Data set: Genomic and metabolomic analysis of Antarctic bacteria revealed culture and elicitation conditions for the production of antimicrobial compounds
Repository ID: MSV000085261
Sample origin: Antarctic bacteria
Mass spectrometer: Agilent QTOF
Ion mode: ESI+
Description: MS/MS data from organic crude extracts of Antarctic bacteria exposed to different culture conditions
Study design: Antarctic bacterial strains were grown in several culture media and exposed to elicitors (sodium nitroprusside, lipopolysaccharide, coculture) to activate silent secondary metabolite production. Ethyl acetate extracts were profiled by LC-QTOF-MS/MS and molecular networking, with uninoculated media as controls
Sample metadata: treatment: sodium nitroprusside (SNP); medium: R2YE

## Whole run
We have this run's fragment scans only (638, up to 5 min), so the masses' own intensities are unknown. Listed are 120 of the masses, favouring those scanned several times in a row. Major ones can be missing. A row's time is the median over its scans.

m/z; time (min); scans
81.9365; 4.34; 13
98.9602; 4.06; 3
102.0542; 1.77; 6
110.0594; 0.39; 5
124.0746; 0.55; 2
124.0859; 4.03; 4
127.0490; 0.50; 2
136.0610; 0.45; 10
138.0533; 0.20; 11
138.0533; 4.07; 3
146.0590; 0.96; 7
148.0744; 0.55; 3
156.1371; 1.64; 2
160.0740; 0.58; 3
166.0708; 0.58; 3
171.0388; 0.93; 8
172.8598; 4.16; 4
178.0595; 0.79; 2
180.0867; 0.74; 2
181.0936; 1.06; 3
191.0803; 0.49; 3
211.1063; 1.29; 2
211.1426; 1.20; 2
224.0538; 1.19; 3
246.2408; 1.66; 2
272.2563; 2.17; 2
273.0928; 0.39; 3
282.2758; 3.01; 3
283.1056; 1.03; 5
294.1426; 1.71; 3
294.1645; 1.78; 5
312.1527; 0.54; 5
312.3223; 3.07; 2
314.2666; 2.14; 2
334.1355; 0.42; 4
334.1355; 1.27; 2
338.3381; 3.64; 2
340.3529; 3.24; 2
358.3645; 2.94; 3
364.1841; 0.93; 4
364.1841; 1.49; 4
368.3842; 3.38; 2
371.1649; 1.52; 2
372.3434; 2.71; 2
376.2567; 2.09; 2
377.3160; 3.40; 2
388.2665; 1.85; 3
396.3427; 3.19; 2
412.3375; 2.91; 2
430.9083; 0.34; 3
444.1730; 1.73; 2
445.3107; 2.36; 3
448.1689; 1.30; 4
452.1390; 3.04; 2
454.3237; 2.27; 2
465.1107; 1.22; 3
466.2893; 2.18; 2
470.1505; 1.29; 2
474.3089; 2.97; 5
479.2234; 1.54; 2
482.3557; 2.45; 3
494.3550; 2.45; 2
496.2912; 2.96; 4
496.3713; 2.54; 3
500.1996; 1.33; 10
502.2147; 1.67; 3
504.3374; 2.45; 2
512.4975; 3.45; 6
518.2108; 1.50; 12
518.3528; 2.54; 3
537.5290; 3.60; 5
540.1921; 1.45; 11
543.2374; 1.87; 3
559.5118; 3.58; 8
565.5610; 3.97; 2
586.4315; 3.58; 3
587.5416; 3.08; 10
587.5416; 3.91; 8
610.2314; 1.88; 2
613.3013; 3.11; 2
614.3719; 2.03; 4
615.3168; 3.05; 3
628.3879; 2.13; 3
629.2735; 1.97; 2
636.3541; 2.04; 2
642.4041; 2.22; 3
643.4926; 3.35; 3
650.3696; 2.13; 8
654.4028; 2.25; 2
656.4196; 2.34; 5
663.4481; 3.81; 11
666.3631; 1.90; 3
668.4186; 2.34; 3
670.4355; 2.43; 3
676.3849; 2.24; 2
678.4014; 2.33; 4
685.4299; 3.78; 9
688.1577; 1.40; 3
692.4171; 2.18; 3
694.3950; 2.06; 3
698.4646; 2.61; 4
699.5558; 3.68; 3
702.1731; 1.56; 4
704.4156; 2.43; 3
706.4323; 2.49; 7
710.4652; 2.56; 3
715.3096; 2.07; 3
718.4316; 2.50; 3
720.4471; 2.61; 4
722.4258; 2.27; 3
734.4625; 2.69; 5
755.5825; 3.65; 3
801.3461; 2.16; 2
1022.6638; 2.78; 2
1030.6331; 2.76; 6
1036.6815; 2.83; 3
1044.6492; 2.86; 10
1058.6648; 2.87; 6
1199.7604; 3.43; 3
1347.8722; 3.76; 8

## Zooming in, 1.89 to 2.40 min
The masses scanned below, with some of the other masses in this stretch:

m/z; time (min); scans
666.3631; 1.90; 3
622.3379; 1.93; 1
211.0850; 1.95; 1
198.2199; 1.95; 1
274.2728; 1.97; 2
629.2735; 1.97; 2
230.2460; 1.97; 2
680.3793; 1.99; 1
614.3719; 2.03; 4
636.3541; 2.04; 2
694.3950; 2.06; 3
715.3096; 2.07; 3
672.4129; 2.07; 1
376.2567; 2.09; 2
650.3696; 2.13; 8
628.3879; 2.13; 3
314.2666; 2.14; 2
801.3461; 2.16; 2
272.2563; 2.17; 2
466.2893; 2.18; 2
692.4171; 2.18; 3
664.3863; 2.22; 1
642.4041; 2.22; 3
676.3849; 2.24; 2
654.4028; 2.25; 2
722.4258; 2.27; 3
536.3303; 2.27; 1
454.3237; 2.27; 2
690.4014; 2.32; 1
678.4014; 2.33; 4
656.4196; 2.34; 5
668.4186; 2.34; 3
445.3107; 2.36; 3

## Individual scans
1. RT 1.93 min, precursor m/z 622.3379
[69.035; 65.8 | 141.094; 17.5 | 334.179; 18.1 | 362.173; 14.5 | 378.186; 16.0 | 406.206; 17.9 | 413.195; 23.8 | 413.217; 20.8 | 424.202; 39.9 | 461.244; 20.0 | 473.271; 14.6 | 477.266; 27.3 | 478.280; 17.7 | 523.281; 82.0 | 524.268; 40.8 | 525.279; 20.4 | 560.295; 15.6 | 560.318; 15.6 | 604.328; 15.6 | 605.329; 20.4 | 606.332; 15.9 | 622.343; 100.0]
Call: Ion formula probably C28H49N5NaO9+. Another ion of the same compound would help confirm this. Confidence 0.69.
Peaks:
- 622.343: C28H49N5NaO9+ (precursor)
- 604.328: C28H47N5NaO8+
- 560.295: C27H43N3NaO8+
- 362.173: C18H24N3O5+

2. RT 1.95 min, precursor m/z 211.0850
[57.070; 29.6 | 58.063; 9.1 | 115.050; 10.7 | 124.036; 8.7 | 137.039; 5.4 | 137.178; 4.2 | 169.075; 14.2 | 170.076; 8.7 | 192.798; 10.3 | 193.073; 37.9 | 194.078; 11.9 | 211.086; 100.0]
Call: Ion formula probably C13H11N2O+. A better scan would help confirm this.

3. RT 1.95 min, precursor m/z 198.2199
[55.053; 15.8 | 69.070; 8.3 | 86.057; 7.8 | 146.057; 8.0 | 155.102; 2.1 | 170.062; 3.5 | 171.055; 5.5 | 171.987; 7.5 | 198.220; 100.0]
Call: Composition C13H28N+; not identified further. A better scan would help confirm this.

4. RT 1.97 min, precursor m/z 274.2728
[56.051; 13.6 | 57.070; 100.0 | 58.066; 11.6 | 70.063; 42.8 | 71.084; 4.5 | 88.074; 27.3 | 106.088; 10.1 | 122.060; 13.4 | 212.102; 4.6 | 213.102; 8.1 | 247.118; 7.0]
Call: Composition C16H36NO2+; not identified further. A better scan would help confirm this. Confidence 0.98.
Peaks:
- 57.070: C4H9+

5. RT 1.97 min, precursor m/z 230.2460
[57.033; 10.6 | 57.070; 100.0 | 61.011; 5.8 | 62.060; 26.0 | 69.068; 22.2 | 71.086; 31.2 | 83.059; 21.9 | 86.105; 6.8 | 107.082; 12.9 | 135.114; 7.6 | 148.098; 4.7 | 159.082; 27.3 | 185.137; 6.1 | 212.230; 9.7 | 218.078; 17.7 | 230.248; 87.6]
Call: Ion C14H32NO+, likely [M+H]+ of C14H31NO; structure open. Confidence 0.79.
Peaks:
- 230.248: C14H32NO+ (precursor)
- 71.086: C5H11+
- 69.068: C5H9+
- 62.060: C2H8NO+
- 57.070: C4H9+
- 57.033: C3H5O+

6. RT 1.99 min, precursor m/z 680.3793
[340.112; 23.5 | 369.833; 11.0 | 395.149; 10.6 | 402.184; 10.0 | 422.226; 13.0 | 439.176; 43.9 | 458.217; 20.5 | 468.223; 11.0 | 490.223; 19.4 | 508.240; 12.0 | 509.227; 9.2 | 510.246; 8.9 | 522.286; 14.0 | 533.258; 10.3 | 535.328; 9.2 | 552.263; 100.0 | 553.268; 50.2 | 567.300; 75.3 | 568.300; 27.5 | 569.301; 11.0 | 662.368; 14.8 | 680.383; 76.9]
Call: Ion formula probably C31H55N5NaO10+. A better scan would help confirm this. Confidence 0.70.
Peaks:
- 680.383: C31H55N5NaO10+ (precursor)
- 662.368: C31H53N5NaO9+
- 510.246: C24H36N3O9+
- 439.176: C17H28N4NaO8+

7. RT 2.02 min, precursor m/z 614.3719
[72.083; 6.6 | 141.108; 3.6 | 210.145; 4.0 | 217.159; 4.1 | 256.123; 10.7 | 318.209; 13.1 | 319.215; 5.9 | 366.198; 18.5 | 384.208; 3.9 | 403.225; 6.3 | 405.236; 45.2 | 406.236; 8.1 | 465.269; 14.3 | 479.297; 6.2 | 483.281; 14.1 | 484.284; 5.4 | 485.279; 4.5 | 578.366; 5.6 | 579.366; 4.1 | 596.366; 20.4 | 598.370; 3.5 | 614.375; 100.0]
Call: Ion C29H52N5O9+, likely [M+H]+ of C29H51N5O9; structure open. Confidence 0.80.
Peaks:
- 614.375: C29H52N5O9+ (precursor)
- 596.366: C29H50N5O8+
- 485.279: C26H37N4O5+
- 256.123: C6H18N5O6+
- 217.159: C15H21O+
- 210.145: C7H20N3O4+
Possible structures for C29H51N5O9 [M+H]+ (probability):
- Stephensiolide B, CCCCCCCC(=O)NC1C(=O)NC(CO)C(=O)NC(CO)C(=O)NC(C(C)C)C(=O)NC(C(C)CC)C(=O)OC1C 0.15
- not listed 0.85

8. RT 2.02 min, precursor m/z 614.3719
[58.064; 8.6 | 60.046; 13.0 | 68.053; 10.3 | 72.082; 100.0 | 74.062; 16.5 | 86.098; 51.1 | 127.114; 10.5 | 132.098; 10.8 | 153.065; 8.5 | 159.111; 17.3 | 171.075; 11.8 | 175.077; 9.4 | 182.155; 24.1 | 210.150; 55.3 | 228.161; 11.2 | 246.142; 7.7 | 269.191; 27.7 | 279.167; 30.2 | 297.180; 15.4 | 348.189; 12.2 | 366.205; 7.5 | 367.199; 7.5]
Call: Ion C29H52N5O9+, likely [M+H]+ of C29H51N5O9; structure open. A better scan would help confirm this. Confidence 0.78.
Peaks:
- 367.199: C17H27N4O5+
- 366.205: C18H28N3O5+
- 297.180: C15H25N2O4+
- 269.191: C19H25O+
- 246.142: C10H20N3O4+
- 210.150: C12H20NO2+
- 182.155: C11H20NO+
- 171.075: C7H11N2O3+
- 159.111: C7H15N2O2+
- 153.065: C7H9N2O2+
- 72.082: C4H10N+
- 58.064: C3H8N+
Possible structures for C29H51N5O9 [M+H]+ (probability):
- Stephensiolide B, CCCCCCCC(=O)NC1C(=O)NC(CO)C(=O)NC(CO)C(=O)NC(C(C)C)C(=O)NC(C(C)CC)C(=O)OC1C 0.11
- not listed 0.89

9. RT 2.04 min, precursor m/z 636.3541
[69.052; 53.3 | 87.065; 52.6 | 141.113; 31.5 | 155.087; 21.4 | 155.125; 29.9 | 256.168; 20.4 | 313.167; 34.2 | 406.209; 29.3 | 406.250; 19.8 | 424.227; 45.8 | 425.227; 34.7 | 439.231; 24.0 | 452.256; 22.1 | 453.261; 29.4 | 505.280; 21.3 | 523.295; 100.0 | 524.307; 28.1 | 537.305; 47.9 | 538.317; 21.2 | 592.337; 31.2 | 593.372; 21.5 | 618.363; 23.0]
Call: Appears at about the same time as scan 7, and the two masses fit one molecule, C29H51N5O9, as [M+H]+ there and [M+Na]+ here. That would make the ion C29H51N5NaO9+.
Peaks:
- 155.125: C5H16N4Na+
- 155.087: C12H11+
- 141.113: C6H13N4+

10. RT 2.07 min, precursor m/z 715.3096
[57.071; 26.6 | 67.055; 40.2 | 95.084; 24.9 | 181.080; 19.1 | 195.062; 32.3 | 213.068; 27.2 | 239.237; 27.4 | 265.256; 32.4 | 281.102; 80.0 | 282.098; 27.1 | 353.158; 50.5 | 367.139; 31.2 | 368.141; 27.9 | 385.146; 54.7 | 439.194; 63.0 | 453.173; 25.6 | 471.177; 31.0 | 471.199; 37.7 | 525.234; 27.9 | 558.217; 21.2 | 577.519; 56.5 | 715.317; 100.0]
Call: Small ions: 67.055 C5H7+.

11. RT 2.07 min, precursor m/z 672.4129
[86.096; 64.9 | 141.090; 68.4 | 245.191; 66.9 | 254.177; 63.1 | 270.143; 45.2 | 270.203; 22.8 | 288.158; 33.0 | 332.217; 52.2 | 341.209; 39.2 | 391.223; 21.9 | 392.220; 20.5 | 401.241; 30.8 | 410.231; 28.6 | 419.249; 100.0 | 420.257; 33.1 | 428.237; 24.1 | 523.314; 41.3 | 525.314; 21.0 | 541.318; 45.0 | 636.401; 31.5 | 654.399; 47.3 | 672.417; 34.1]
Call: Ion formula probably C32H58N5O10+. Another ion of the same compound would help confirm this. Confidence 0.60.
Peaks:
- 672.417: C32H58N5O10+ (precursor)
- 654.399: C32H56N5O9+
- 636.401: C32H54N5O8+
- 541.318: C26H45N4O8+
- 410.231: C20H32N3O6+
- 401.241: C18H33N4O6+
- 392.220: C20H30N3O5+
- 391.223: C21H31N2O5+
- 332.217: C15H30N3O5+
- 288.158: C17H22NO3+
- 270.203: C15H28NO3+
- 245.191: C17H25O+
- 141.090: C8H13O2+
- 86.096: C5H12N+

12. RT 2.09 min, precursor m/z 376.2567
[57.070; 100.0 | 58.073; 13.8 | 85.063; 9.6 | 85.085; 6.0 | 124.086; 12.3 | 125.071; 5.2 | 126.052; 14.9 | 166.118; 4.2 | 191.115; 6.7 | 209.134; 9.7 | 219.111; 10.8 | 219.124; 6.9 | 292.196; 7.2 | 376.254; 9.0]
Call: Ion C21H34N3O3+, likely [M+H]+ of C21H33N3O3; structure open. Confidence 0.79.
Peaks:
- 376.254: C21H34N3O3+ (precursor)
- 219.111: C12H15N2O2+
- 166.118: C5H16N3O3+
- 125.071: C6H9N2O+
- 124.086: C6H10N3+
- 57.070: C4H9+
Possible structures for C21H33N3O3 [M+H]+ (probability):
- CC(C)(C)C(=O)Nc1cc(NC(=O)C(C)(C)C)cc(NC(=O)C(C)(C)C)c1 0.27
- not listed 0.73

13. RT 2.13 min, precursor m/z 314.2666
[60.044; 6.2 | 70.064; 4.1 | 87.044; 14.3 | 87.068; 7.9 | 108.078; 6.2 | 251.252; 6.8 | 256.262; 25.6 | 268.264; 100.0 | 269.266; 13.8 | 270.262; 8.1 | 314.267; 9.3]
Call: Ion C18H36NO3+, likely [M+H]+ of C18H35NO3; structure open. Confidence 0.82.
Peaks:
- 314.267: C18H36NO3+ (precursor)
- 268.264: C17H34NO+
- 256.262: C16H34NO+
- 87.044: C4H7O2+
- 70.064: C4H8N+
- 60.044: C2H6NO+

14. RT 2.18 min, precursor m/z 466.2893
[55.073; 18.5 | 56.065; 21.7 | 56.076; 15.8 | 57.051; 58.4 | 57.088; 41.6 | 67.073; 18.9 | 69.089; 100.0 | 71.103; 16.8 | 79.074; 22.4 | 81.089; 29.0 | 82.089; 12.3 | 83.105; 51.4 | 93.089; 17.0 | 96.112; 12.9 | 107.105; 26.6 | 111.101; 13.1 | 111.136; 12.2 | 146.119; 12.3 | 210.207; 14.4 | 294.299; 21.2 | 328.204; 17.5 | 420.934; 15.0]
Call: Ion formula probably C22H45NO7P+. A better scan would help confirm this. Much of the strong signal is not assigned to this ion.

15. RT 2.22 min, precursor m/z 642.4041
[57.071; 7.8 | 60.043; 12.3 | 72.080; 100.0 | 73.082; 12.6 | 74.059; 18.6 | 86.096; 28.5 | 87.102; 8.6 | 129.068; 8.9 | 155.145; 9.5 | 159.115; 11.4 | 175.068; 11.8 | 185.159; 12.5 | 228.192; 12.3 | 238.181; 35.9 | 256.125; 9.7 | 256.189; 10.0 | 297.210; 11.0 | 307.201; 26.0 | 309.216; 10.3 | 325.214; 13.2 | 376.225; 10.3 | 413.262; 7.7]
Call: Ion formula probably C31H56N5O9+. Confidence 0.64.
Peaks:
- 376.225: C20H30N3O4+
- 309.216: C17H29N2O3+
- 307.201: C17H27N2O3+
- 297.210: C11H29N4O5+
- 256.189: C14H26NO3+
- 256.125: C6H18N5O6+
- 238.181: C14H24NO2+
- 129.068: C10H9+
- 86.096: C5H12N+
- 74.059: C3H8NO+
- 72.080: C4H10N+
- 57.071: C4H9+
Possible structures for C31H55N5O9 [M+H]+ (probability):
- Stephensiolide D, CCCCCCCCCC(=O)NC1C(=O)NC(CO)C(=O)NC(CO)C(=O)NC(C(C)C)C(=O)NC(C(C)CC)C(=O)OC1C 0.38
- not listed 0.62

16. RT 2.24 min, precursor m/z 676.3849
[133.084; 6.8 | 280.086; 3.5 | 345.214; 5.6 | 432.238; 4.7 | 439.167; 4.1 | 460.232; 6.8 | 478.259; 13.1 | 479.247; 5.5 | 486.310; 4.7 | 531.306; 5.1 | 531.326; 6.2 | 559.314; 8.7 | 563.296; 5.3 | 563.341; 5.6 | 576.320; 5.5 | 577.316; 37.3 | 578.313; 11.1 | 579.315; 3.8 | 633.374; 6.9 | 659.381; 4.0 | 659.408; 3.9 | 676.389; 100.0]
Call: Ion formula probably C32H55N5NaO9+. Another ion of the same compound would help confirm this. Confidence 0.73.

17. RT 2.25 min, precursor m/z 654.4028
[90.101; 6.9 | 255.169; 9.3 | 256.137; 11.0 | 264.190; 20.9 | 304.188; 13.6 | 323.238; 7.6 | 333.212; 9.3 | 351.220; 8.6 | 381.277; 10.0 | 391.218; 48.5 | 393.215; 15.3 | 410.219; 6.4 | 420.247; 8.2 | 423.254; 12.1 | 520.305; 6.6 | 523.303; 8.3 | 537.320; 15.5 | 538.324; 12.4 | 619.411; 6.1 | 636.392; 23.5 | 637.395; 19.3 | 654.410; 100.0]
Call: Ion C32H56N5O9+, likely [M+H]+ of C32H55N5O9; structure open. Confidence 0.75.
Peaks:
- 654.410: C32H56N5O9+ (precursor)
- 636.392: C32H54N5O8+
- 537.320: C28H45N2O8+
- 523.303: C27H43N2O8+
- 520.305: C27H42N3O7+
- 423.254: C20H39O9+
- 393.215: C19H29N4O5+
- 333.212: C14H29N4O5+
- 323.238: C23H31O+
- 264.190: C11H26N3O4+
- 255.169: C13H23N2O3+
- 90.101: C3H12N3+
Possible structures for C32H55N5O9 [M+H]+ (probability):
- Stephensiolide E, CCCCCCC=CCCCC(=O)NC1C(=O)NC(CO)C(=O)NC(CO)C(=O)NC(C(C)C)C(=O)NC(C(C)C)C(=O)OC1C 0.38
- not listed 0.62

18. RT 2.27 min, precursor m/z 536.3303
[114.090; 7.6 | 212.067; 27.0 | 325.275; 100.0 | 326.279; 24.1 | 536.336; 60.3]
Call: [M+H]+ of C26H50NO8P; a weak lead is CCCCCCCC=CCCCCCCCC(=O)OCC(O)COP(=O)(O)OCCNC(=O)CCC or something close to it. Confidence 0.59.
Peaks:
- 536.336: C26H51NO8P+ (precursor)
- 325.275: C20H37O3+
- 212.067: C6H15NO5P+
- 114.090: C6H12NO+

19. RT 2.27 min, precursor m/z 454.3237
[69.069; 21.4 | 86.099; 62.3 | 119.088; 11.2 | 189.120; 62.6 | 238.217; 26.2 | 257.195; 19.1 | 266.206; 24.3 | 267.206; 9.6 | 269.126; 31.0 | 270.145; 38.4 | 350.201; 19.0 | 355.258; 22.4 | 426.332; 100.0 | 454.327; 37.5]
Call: Ion formula probably C24H44N3O5+. A better scan would help confirm this. Confidence 0.85.
Peaks:
- 454.327: C24H44N3O5+ (precursor)
- 426.332: C23H44N3O4+
- 355.258: C19H35N2O4+
- 270.145: C12H20N3O4+
- 267.206: C15H27N2O2+
- 266.206: C11H28N3O4+
- 238.217: C15H28NO+
- 69.069: C5H9+

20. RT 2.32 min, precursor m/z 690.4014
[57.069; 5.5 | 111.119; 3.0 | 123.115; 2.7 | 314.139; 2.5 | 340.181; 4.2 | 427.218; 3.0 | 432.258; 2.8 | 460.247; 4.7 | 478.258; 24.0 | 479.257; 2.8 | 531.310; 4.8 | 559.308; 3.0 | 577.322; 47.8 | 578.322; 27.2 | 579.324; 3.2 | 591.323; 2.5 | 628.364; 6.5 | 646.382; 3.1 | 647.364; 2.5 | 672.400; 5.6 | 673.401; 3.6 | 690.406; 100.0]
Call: Ion C33H57N5NaO9+, likely [M+Na]+ of C33H57N5O9; structure open. A better scan would help confirm this. Confidence 0.85.
Peaks:
- 690.406: C33H57N5NaO9+ (precursor)
- 647.364: C31H52N4NaO9+
- 479.257: C24H40NaO8+
- 57.069: C4H9+
Possible structures for C33H57N5O9 [M+Na]+ (probability):
- Stephensiolide F, CCCCCCC=CCCCC(=O)NC1C(=O)NC(CO)C(=O)NC(CO)C(=O)NC(C(C)C)C(=O)NC(C(C)CC)C(=O)OC1C 0.24
- not listed 0.76

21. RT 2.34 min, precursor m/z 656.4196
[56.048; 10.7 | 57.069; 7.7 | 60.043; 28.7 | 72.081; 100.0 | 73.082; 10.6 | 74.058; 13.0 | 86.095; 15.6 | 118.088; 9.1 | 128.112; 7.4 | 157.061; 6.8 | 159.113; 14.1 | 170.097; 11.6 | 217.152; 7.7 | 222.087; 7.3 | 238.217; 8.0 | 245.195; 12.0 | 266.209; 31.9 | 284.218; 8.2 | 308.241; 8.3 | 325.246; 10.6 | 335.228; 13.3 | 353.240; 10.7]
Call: Ion formula probably C32H58N5O9+. A better scan would help confirm this. Confidence 0.71.
Peaks:
- 335.228: C14H31N4O5+
- 245.195: C11H25N4O2+
- 238.217: C15H28NO+
- 222.087: C10H12N3O3+
- 170.097: C12H12N+
- 159.113: C7H15N2O2+
- 157.061: C6H9N2O3+
- 86.095: C5H12N+
- 72.081: C4H10N+
- 57.069: C4H9+
- 56.048: C3H6N+
Possible structures for C32H57N5O9 [M+H]+ (probability):
- Globomycin, CCCCCCC1OC(=O)CN=C(O)C(C(C)O)N=C(O)C(CO)N=C(O)C(C(C)CC)N=C(O)C(CC(C)C)N(C)C(=O)C1C 0.24
- Stephensiolide G, CCCCCCCCCCCC(=O)NC1C(=O)NC(CO)C(=O)NC(CO)C(=O)NC(C(C)C)C(=O)NC(C(C)C)C(=O)OC1C 0.05
- not listed 0.71

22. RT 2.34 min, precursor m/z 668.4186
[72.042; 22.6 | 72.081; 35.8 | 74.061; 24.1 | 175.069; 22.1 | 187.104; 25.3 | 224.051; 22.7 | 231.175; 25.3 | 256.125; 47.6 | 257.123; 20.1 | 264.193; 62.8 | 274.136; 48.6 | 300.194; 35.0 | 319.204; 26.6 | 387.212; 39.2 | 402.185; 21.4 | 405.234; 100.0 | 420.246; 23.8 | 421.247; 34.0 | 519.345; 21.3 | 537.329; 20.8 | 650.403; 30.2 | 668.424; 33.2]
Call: Comes out with scan 20, and together they fit one molecule, C33H57N5O9, as [M+Na]+ there and [M+H]+ here. So this ion is probably C33H58N5O9+.
Peaks:
- 668.424: C33H58N5O9+ (precursor)
- 519.345: C29H47N2O6+
- 421.247: C21H33N4O5+
- 402.185: C17H28N3O8+
- 300.194: C19H26NO2+
- 256.125: C6H18N5O6+
- 231.175: C16H23O+
- 224.051: C5H10N3O7+
- 74.061: C3H8NO+
- 72.081: C4H10N+
Possible structures for C33H57N5O9 [M+H]+ (probability):
- Stephensiolide F, CCCCCCC=CCCCC(=O)NC1C(=O)NC(CO)C(=O)NC(CO)C(=O)NC(C(C)C)C(=O)NC(C(C)CC)C(=O)OC1C 0.31
- not listed 0.69

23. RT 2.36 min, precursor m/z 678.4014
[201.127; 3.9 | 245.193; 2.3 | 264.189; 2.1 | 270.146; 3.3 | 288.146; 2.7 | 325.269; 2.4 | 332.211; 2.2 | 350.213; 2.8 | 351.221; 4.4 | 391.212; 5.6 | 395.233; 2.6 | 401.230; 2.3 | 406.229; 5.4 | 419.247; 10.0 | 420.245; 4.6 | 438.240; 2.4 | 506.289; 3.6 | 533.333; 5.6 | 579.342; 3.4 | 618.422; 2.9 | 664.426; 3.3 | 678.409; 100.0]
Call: Ion formula probably C32H57N5NaO9+. Another ion of the same compound would help confirm this. Confidence 0.64.
Peaks:
- 678.409: C32H57N5NaO9+ (precursor)
- 579.342: C29H47N4O8+
- 395.233: C22H32N2NaO3+
- 325.269: C18H38NaO3+
- 264.189: C11H26N3O4+
- 201.127: C14H17O+

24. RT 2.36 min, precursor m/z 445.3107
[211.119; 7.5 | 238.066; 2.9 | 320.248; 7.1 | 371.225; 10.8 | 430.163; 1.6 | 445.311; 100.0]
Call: Ion formula probably C22H46NaO7+. Another ion of the same compound would help confirm this.

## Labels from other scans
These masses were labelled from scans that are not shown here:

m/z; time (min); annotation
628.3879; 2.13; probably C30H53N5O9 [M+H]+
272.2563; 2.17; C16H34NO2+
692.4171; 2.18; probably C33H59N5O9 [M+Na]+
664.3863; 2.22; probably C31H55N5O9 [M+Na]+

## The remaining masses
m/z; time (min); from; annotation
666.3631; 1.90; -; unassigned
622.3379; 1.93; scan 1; tentatively C28H49N5NaO9+
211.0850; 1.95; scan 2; tentatively C13H11N2O+
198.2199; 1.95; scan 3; probably C13H28N+
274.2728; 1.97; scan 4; probably C16H36NO2+
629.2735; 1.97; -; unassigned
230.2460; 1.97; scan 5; probably C14H31NO [M+H]+
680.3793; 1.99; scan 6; tentatively C31H55N5NaO10+
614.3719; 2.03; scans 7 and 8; probably C29H51N5O9 [M+H]+
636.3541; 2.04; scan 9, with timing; probably [M+Na]+ of the molecule that gives 614.3719 (C29H51N5O9)
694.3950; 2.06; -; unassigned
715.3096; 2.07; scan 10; unassigned
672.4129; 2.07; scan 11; tentatively C32H58N5O10+
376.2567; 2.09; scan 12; probably C21H33N3O3 [M+H]+
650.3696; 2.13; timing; probably [M+Na]+ of the molecule that gives 628.3879 (C30H53N5O9)
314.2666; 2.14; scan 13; probably C18H35NO3 [M+H]+
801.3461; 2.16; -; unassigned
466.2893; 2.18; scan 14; tentatively C22H45NO7P+ (the spectrum may be mixed)
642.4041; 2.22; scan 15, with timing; probably [M+H]+ of the molecule that gives 664.3863 (C31H55N5O9)
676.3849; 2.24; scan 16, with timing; probably [M+Na]+ of the molecule that gives 654.4028 (C32H55N5O9)
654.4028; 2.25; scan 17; probably C32H55N5O9 [M+H]+
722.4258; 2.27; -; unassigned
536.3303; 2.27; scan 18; tentatively CCCCCCCC=CCCCCCCCC(=O)OCC(O)COP(=O)(O)OCCNC(=O)CCC or an isomer, C26H50NO8P [M+H]+
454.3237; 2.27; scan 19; tentatively C24H44N3O5+
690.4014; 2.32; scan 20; probably C33H57N5O9 [M+Na]+
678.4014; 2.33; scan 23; tentatively C32H57N5NaO9+
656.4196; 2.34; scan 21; tentatively C32H58N5O9+
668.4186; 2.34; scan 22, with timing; probably [M+H]+ of the molecule that gives 690.4014 (C33H57N5O9)
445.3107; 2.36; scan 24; tentatively C22H46NaO7+

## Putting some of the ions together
- At 2.03 min, 2 masses probably come from one molecule, C29H51N5O9: 614.3719 [M+H]+ and 636.3541 [M+Na]+.
- At 2.13 min, 2 masses probably come from one molecule, C30H53N5O9: 628.3879 [M+H]+ and 650.3696 [M+Na]+.
- At 2.22 min, 2 masses probably come from one molecule, C31H55N5O9: 664.3863 [M+Na]+ and 642.4041 [M+H]+.
- At 2.25 min, 2 masses probably come from one molecule, C32H55N5O9: 654.4028 [M+H]+ and 676.3849 [M+Na]+.
- At 2.32 min, 2 masses probably come from one molecule, C33H57N5O9: 690.4014 [M+Na]+ and 668.4186 [M+H]+.